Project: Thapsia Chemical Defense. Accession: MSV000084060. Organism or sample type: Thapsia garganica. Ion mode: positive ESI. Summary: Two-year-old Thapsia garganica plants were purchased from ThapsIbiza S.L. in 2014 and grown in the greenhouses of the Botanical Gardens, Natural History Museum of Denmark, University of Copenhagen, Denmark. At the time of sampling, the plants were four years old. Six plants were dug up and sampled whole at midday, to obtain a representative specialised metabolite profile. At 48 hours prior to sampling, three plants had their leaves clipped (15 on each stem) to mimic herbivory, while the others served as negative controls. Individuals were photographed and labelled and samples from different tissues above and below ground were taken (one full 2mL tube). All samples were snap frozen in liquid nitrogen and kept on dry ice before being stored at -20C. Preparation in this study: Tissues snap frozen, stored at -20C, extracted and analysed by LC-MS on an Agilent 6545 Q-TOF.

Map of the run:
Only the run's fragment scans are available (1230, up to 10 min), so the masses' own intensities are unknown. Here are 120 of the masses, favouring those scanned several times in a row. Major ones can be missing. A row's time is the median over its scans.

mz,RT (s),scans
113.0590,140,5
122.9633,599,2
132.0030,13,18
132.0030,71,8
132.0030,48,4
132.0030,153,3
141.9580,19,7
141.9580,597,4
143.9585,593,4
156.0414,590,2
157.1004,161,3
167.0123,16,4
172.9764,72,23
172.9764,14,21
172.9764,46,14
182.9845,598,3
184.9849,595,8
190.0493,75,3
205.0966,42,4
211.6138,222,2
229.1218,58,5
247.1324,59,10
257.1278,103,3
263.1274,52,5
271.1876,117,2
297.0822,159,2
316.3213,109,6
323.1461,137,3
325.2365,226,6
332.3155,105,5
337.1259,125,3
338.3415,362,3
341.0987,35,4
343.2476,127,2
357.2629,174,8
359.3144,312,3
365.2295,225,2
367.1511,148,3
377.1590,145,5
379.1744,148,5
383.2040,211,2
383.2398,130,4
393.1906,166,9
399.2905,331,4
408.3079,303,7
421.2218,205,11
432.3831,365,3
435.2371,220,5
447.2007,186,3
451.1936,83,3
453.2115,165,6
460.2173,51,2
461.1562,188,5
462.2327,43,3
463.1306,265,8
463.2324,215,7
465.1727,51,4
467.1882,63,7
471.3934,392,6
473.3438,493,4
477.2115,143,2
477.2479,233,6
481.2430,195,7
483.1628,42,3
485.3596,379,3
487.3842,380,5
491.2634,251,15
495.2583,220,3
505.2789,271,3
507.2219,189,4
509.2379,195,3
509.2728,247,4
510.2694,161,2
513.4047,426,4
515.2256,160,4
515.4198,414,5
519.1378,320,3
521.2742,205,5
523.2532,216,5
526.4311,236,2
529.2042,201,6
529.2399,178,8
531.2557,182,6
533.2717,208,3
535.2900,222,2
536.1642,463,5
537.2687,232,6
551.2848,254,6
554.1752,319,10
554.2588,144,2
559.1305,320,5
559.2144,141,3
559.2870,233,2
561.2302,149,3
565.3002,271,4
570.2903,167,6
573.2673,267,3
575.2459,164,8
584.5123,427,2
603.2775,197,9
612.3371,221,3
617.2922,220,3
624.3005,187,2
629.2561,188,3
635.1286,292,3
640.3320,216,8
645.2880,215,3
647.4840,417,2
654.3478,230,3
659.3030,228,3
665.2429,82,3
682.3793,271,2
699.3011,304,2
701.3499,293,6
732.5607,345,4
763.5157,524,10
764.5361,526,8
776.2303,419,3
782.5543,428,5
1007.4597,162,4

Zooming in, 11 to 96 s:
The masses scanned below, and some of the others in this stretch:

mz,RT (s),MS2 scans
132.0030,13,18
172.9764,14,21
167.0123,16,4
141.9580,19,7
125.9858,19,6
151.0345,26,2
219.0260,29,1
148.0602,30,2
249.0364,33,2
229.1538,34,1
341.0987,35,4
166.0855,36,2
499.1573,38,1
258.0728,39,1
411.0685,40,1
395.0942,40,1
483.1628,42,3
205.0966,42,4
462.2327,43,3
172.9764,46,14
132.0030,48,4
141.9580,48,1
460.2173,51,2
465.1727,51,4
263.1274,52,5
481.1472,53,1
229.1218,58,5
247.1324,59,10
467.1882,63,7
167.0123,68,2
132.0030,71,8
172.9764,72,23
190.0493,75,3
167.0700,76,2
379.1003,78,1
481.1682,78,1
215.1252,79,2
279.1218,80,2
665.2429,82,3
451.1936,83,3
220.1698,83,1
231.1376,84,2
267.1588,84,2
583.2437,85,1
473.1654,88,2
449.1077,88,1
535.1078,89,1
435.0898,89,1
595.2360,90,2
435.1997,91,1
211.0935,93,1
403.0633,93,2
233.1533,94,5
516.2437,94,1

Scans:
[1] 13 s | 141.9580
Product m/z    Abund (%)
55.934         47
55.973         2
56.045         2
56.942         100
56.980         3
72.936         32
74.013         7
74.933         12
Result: Reads as inorganic or metal-containing ion.

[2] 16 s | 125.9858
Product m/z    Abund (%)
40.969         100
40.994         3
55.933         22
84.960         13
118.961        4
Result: Reads as inorganic or metal-containing ion.

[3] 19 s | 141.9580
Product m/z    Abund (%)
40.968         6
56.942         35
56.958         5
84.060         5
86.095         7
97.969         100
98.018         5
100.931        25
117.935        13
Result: Reads as inorganic or metal-containing ion.

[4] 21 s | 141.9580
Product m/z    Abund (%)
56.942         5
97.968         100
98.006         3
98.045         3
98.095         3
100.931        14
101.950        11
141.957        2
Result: Reads as inorganic or metal-containing ion.

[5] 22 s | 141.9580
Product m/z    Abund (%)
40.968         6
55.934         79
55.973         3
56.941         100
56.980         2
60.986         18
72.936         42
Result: Reads as inorganic or metal-containing ion.

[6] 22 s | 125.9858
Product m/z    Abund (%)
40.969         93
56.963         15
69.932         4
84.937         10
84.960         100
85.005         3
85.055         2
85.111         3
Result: Reads as inorganic or metal-containing ion.

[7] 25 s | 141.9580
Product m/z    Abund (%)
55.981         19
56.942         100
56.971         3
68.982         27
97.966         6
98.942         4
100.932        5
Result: Reads as inorganic or metal-containing ion.

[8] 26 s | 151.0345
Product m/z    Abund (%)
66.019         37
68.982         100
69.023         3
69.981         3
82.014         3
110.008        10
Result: Ion formula probably C3H7N2O5+. Another ion of the same compound would help confirm this. Some main peaks are unassigned, so the spectrum may be mixed.

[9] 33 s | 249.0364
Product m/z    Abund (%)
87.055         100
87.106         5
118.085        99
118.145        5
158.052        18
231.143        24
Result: Fragments with one fitting formula: 87.055 C3H7N2O+. Tentative formulas, best first: C8H13N2O3S2+, score 0.37. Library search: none.

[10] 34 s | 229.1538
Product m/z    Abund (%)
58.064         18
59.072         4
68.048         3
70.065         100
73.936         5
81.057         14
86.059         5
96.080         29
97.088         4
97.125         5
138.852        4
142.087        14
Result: Ion formula C11H21N2O3+; adduct and structure open. Class: Carboxylic acids and derivatives.
Annotated peaks: 58.064 C3H8N+; 70.065 C4H8N+; 86.059 C4H8NO+; 96.080 C6H10N+; 142.087 C7H12NO2+

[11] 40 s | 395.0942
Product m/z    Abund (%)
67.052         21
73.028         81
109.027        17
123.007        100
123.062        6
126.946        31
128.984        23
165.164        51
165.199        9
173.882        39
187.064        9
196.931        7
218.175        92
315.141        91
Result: Fragments with one fitting formula: 165.164 C12H21+, 73.028 C3H5O2+. No formula scored well. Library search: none.

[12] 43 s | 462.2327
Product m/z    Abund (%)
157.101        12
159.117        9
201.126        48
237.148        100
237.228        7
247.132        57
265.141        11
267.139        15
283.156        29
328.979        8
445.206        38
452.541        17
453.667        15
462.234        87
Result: Ion formula C21H36NO10+; adduct and structure open. Class: Prenol lipids.
Annotated peaks: 157.101 C12H13+; 159.117 C12H15+; 201.126 C14H17O+; 237.148 C14H21O3+; 247.132 C15H19O3+; 265.141 C15H21O4+; 267.139 C18H19O2+; 283.156 C18H21NO2+•; 445.206 C21H33O10+; 462.234 C21H36NO10+ (precursor)

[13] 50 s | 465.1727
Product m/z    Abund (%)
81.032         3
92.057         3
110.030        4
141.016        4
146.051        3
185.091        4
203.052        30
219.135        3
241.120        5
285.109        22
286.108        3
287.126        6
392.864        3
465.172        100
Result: Likely formula C21H30O10 ([M+Na]+, ion C21H30NaO10+).
Annotated peaks: 141.016 C4H6NaO4+; 203.052 C6H12NaO6+; 219.135 C12H20NaO2+; 285.109 C15H18NaO4+; 465.172 C21H30NaO10+ (precursor)

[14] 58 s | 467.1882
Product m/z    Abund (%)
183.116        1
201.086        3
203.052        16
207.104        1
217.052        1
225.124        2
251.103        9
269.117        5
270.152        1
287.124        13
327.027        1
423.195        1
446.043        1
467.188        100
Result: Likely formula C21H32O10 ([M+Na]+, ion C21H32NaO10+).
Annotated peaks: 183.116 C14H15+; 203.052 C6H12NaO6+; 225.124 C14H18NaO+; 287.124 C15H20NaO4+; 467.188 C21H32NaO10+ (precursor)

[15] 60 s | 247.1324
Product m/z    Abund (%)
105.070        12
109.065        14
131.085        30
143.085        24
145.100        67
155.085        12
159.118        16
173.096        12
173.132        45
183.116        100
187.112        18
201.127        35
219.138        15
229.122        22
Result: Ion formula C15H19O3+; adduct and structure open.
Annotated peaks: 105.070 C8H9+; 109.065 C7H9O+; 131.085 C10H11+; 143.085 C11H11+; 145.100 C11H13+; 155.085 C12H11+; 159.118 C12H15+; 173.096 C12H13O+; 173.132 C13H17+; 183.116 C14H15+; 187.112 C13H15O+; 201.127 C14H17O+; 219.138 C14H19O2+; 229.122 C15H17O2+

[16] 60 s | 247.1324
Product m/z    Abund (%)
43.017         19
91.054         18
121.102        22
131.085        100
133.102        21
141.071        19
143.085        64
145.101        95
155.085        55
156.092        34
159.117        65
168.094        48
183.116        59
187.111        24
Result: Level 3: related to the [M+H-H2O]+ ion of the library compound, CC1C(=O)CC2C3CCC(C(=O)O)C12CC3(C)CO, with -H2 (-2.0157 Da). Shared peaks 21, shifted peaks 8. That gives C15H19O3+. Treat the relationship as a lead only.
Annotated peaks: 91.054 C7H7+; 131.085 C10H11+; 143.085 C11H11+; 145.101 C11H13+; 155.085 C12H11+; 156.092 C12H12+•; 159.117 C12H15+; 168.094 C13H12+•; 183.116 C14H15+

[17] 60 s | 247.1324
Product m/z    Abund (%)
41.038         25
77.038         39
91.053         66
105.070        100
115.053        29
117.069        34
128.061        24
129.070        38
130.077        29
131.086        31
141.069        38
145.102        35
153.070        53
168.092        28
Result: Ion formula C15H19O3+; adduct and structure open.
Annotated peaks: 41.038 C3H5+; 77.038 C6H5+; 91.053 C7H7+; 105.070 C8H9+; 115.053 C9H7+; 117.069 C9H9+; 128.061 C10H8+•; 129.070 C10H9+; 130.077 C10H10+•; 131.086 C10H11+; 141.069 C11H9+; 145.102 C11H13+; 153.070 C12H9+; 168.092 C13H12+•

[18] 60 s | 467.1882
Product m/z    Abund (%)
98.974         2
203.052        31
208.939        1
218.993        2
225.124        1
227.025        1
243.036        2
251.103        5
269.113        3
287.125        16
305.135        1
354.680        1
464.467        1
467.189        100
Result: Likely formula C21H32O10 ([M+Na]+, ion C21H32NaO10+).
Annotated peaks: 203.052 C6H12NaO6+; 269.113 C15H18NaO3+; 287.125 C15H20NaO4+; 305.135 C15H22NaO5+; 467.189 C21H32NaO10+ (precursor)

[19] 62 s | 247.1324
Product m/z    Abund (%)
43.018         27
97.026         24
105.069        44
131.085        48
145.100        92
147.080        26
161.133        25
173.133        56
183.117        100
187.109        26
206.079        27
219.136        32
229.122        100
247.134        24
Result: Ion formula C15H19O3+; adduct and structure open.
Annotated peaks: 43.018 C2H3O+; 105.069 C8H9+; 131.085 C10H11+; 145.100 C11H13+; 147.080 C10H11O+; 161.133 C12H17+; 173.133 C13H17+; 183.117 C14H15+; 229.122 C15H17O2+; 247.134 C15H19O3+ (precursor)

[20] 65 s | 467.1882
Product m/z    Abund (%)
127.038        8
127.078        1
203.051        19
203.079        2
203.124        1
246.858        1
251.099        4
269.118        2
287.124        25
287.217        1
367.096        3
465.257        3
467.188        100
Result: Likely formula C21H32O10 ([M+Na]+, ion C21H32NaO10+).
Annotated peaks: 127.038 C6H7O3+; 203.051 C6H12NaO6+; 287.124 C15H20NaO4+; 467.188 C21H32NaO10+ (precursor)

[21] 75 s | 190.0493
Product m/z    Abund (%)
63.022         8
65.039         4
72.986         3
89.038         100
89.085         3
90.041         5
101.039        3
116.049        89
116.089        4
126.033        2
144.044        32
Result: Putatively Kynurenic acid (C10H7NO3, [M+H]+): c1ccc2[nH]c(C(=O)O)cc(=O)c2c1. Belongs to Organoheterocyclic compounds > Quinolines and derivatives.
Annotated peaks: 63.022 C5H3+; 65.039 C5H5+; 89.038 C7H5+; 101.039 C8H5+; 116.049 C8H6N+; 144.044 C9H6NO+

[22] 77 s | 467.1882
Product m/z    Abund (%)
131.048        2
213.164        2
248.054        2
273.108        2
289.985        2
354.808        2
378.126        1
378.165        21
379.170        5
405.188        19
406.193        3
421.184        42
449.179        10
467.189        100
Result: Likely formula C21H32O10 ([M+Na]+, ion C21H32NaO10+).
Annotated peaks: 131.048 C9H7O+; 213.164 C16H21+; 273.108 C14H18NaO4+; 405.188 C20H30NaO7+; 421.184 C20H30NaO8+; 449.179 C21H30NaO9+; 467.189 C21H32NaO10+ (precursor)

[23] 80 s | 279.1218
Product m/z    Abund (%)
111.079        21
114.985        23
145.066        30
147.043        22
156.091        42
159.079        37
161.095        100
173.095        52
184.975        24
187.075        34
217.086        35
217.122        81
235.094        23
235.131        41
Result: Likely formula C15H18O5 ([M+H]+, ion C15H19O5+).
Annotated peaks: 111.079 C7H11O+; 147.043 C9H7O2+; 159.079 C11H11O+; 161.095 C11H13O+; 173.095 C12H13O+; 187.075 C12H11O2+; 217.086 C13H13O3+; 217.122 C14H17O2+; 235.094 C13H15O4+; 235.131 C14H19O3+

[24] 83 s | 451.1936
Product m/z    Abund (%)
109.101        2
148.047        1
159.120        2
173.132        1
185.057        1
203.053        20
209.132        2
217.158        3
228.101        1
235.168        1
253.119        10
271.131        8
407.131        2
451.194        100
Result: Likely formula C21H32O9 ([M+Na]+, ion C21H32NaO9+).
Annotated peaks: 109.101 C8H13+; 173.132 C13H17+; 185.057 C10H10NaO2+; 203.053 C6H12NaO6+; 209.132 C16H17+; 217.158 C15H21O+; 235.168 C15H23O2+; 253.119 C15H18NaO2+; 271.131 C15H20NaO3+; 407.131 C18H24NaO9+; 451.194 C21H32NaO9+ (precursor)

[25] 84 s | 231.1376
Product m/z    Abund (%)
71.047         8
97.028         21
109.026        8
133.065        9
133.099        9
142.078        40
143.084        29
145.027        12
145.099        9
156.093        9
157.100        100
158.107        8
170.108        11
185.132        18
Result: Ion formula C15H19O2+; adduct and structure open.
Annotated peaks: 97.028 C5H5O2+; 133.065 C9H9O+; 142.078 C11H10+•; 157.100 C12H13+; 170.108 C13H14+•; 185.132 C14H17+

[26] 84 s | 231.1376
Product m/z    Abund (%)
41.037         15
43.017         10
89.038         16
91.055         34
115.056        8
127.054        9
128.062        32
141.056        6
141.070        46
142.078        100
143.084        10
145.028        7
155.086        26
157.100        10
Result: Ion formula C15H19O2+; adduct and structure open.
Annotated peaks: 41.037 C3H5+; 43.017 C2H3O+; 89.038 C7H5+; 91.055 C7H7+; 127.054 C10H7+; 128.062 C10H8+•; 141.070 C11H9+; 142.078 C11H10+•; 145.028 C9H5O2+; 157.100 C12H13+

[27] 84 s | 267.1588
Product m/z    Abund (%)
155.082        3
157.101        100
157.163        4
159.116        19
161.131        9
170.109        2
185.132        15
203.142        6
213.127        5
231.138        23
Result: Ion formula C15H23O4+; adduct and structure open.
Annotated peaks: 157.101 C12H13+; 159.116 C12H15+; 161.131 C12H17+; 185.132 C14H17+; 203.142 C14H19O+; 213.127 C15H17O+; 231.138 C15H19O2+

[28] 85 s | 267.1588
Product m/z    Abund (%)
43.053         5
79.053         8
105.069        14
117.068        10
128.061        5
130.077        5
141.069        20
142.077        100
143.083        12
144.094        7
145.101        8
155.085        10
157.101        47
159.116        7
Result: Likely formula C15H22O4 ([M+H]+, ion C15H23O4+).
Annotated peaks: 43.053 C3H7+; 79.053 C6H7+; 105.069 C8H9+; 117.068 C9H9+; 141.069 C11H9+; 142.077 C11H10+•; 145.101 C11H13+; 155.085 C12H11+; 157.101 C12H13+; 159.116 C12H15+

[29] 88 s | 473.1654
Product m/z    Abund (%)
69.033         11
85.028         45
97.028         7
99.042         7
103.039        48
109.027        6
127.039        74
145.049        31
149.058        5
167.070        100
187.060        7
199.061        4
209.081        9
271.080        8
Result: Likely formula C21H28O12 ([M+H]+, ion C21H29O12+). Class: Saccharolipids.
Annotated peaks: 69.033 C4H5O+; 85.028 C4H5O2+; 97.028 C5H5O2+; 103.039 C4H7O3+; 109.027 C6H5O2+; 127.039 C6H7O3+; 145.049 C6H9O4+; 149.058 C9H9O2+; 167.070 C9H11O3+; 187.060 C8H11O5+; 209.081 C11H13O4+; 271.080 C12H15O7+
Candidates for C21H28O12 [M+H]+, with the chance of each: COc1cc(C(C)=O)ccc1OC1OC(COC(=O)CC(C)(O)CC(=O)O)C(O)C(O)C1O (in silico) 0.08; COc1ccc(C(C)=O)c(OC2OC(COC(=O)CC(C)(O)CC(=O)O)C(O)C(O)C2O)c1 (in silico) 0.03; none of these 0.89

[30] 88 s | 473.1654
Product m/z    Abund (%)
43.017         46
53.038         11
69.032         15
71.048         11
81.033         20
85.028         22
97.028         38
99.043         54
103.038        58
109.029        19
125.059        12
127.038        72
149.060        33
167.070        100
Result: Likely formula C21H28O12 ([M+H]+, ion C21H29O12+). Class: Saccharolipids.
Annotated peaks: 43.017 C2H3O+; 53.038 C4H5+; 81.033 C5H5O+; 85.028 C4H5O2+; 97.028 C5H5O2+; 99.043 C5H7O2+; 103.038 C4H7O3+; 109.029 C6H5O2+; 125.059 C7H9O2+; 127.038 C6H7O3+; 149.060 C9H9O2+; 167.070 C9H11O3+

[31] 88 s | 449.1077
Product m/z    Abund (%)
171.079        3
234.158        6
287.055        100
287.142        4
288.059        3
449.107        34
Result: Ion formula C21H21O11+; adduct and structure open. Class: Flavonoids.
Annotated peaks: 287.055 C15H11O6+; 449.107 C21H21O11+ (precursor)
Candidates, with the chance of each: Cyanidin 3-Galactoside, [O-]c1cc(-c2[o+]c3cc(O)cc(O)c3cc2OC2OC(CO)C(O)C(O)C2O)ccc1O as [M+H]+ 0.21; O=c1oc2cc(OC3OC(CO)C(O)C(O)C3O)cc(O)c2c(O)c1-c1ccc(O)cc1 as [M+H]+ 0.09; Luteolin-7-glucoside, O=c1cc(-c2ccc(O)c(O)c2)oc2cc(OC3OC(CO)C(O)C(O)C3O)cc(O)c12 as [M+H]+ 0.07; Kaempferol-3-O-glucoside, O=c1c(OC2OC(CO)C(O)C(O)C2O)c(-c2ccc(O)cc2)oc2cc(O)cc(O)c12 as [M+H]+ 0.05; Cyanidin 5-O-glucoside, OCC1OC(Oc2cc(O)cc3[o+]c(-c4ccc(O)c(O)c4)c(O)cc23)C(O)C(O)C1O as [M]+ 0.03; none of these 0.55

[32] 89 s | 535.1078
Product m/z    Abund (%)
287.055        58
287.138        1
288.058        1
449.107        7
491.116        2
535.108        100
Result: Likely formula C24H22O14 ([M+H]+, ion C24H23O14+).
Annotated peaks: 287.055 C15H11O6+; 449.107 C21H21O11+; 535.108 C24H23O14+ (precursor)

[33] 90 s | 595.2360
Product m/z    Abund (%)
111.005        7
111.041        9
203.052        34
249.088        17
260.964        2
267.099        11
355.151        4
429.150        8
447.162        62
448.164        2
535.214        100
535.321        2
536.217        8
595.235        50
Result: Likely formula C27H40O13 ([M+Na]+, ion C27H40NaO13+). Class: Prenol lipids.
Annotated peaks: 111.005 C3H4NaO3+; 111.041 C4H8NaO2+; 203.052 C6H12NaO6+; 249.088 C15H14NaO2+; 355.151 C19H24NaO5+; 429.150 C21H26NaO8+; 447.162 C21H28NaO9+; 535.214 C25H36NaO11+; 595.235 C27H40NaO13+ (precursor)

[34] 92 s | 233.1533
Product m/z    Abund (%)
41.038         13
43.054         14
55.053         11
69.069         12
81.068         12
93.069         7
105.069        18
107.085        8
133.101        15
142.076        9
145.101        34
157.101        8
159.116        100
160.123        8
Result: Ion formula C15H21O2+; adduct and structure open.
Annotated peaks: 41.038 C3H5+; 43.054 C3H7+; 55.053 C4H7+; 69.069 C5H9+; 81.068 C6H9+; 93.069 C7H9+; 105.069 C8H9+; 107.085 C8H11+; 133.101 C10H13+; 145.101 C11H13+; 157.101 C12H13+; 159.116 C12H15+

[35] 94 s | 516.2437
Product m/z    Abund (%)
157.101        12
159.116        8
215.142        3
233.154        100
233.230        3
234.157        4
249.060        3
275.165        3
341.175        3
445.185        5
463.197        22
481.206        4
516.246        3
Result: Likely formula C24H34O11 ([M+NH4]+, ion C24H38NO11+). Class: Prenol lipids.
Annotated peaks: 157.101 C12H13+; 159.116 C12H15+; 233.154 C15H21O2+; 445.185 C24H29O8+; 463.197 C24H31O9+; 481.206 C24H33O10+; 516.246 C24H38NO11+ (precursor)

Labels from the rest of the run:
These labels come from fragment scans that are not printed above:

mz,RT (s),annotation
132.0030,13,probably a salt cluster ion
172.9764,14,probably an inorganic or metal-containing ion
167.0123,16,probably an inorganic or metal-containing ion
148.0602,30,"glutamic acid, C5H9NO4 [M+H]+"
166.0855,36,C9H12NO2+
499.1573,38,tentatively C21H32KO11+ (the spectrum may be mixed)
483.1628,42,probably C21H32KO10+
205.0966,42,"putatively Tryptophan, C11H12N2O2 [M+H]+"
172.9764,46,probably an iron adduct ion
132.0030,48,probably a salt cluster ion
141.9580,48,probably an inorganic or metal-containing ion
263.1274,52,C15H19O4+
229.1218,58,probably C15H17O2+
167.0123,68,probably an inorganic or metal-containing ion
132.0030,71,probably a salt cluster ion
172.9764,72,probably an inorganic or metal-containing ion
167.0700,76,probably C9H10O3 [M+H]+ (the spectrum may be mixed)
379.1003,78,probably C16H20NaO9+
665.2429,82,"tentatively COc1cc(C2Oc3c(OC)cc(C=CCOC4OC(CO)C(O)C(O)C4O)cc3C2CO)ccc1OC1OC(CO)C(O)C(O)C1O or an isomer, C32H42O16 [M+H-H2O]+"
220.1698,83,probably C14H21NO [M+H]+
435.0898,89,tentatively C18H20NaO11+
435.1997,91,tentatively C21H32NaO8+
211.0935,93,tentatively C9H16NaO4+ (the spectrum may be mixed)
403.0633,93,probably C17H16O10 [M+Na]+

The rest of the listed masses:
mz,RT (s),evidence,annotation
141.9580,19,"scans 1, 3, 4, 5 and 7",probably an inorganic or metal-containing ion
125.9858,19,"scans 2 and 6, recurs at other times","probably an inorganic or metal-containing ion (perhaps background, or a peak's tail)"
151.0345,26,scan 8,tentatively C3H7N2O5+ (the spectrum may be mixed)
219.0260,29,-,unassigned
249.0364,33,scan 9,unassigned
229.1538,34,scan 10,C11H21N2O3+
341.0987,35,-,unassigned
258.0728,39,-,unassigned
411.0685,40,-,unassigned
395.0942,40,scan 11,unassigned
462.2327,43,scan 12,C21H36NO10+
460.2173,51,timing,probably [M+NH4]+ of the molecule that gives 465.1727 (C21H30O10)
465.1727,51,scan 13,probably C21H30O10 [M+Na]+
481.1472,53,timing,probably [M+K]+ of the molecule that gives 465.1727 (C21H30O10)
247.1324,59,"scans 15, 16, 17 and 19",C15H19O3+
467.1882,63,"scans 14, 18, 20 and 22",probably C21H32O10 [M+Na]+
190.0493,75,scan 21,"putatively Kynurenic acid, C10H7NO3 [M+H]+"
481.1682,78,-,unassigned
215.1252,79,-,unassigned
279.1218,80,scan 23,probably C15H18O5 [M+H]+
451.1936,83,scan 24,probably C21H32O9 [M+Na]+
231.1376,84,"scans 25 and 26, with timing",probably [M+H-2H2O]+ of the molecule that gives 267.1588 (C15H22O4)
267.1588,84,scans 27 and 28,probably C15H22O4 [M+H]+
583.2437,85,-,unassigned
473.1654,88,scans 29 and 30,probably C21H28O12 [M+H]+
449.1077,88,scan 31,C21H21O11+
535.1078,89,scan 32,probably C24H22O14 [M+H]+
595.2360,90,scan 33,probably C27H40O13 [M+Na]+
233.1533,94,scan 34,C15H21O2+
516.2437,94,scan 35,probably C24H34O11 [M+NH4]+

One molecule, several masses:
- At 51 s, 3 masses probably come from one molecule, C21H30O10: 465.1727 [M+Na]+, 460.2173 [M+NH4]+ and 481.1472 [M+K]+.
- At 84 s, 2 masses probably come from one molecule, C15H22O4: 267.1588 [M+H]+ and 231.1376 [M+H-2H2O]+.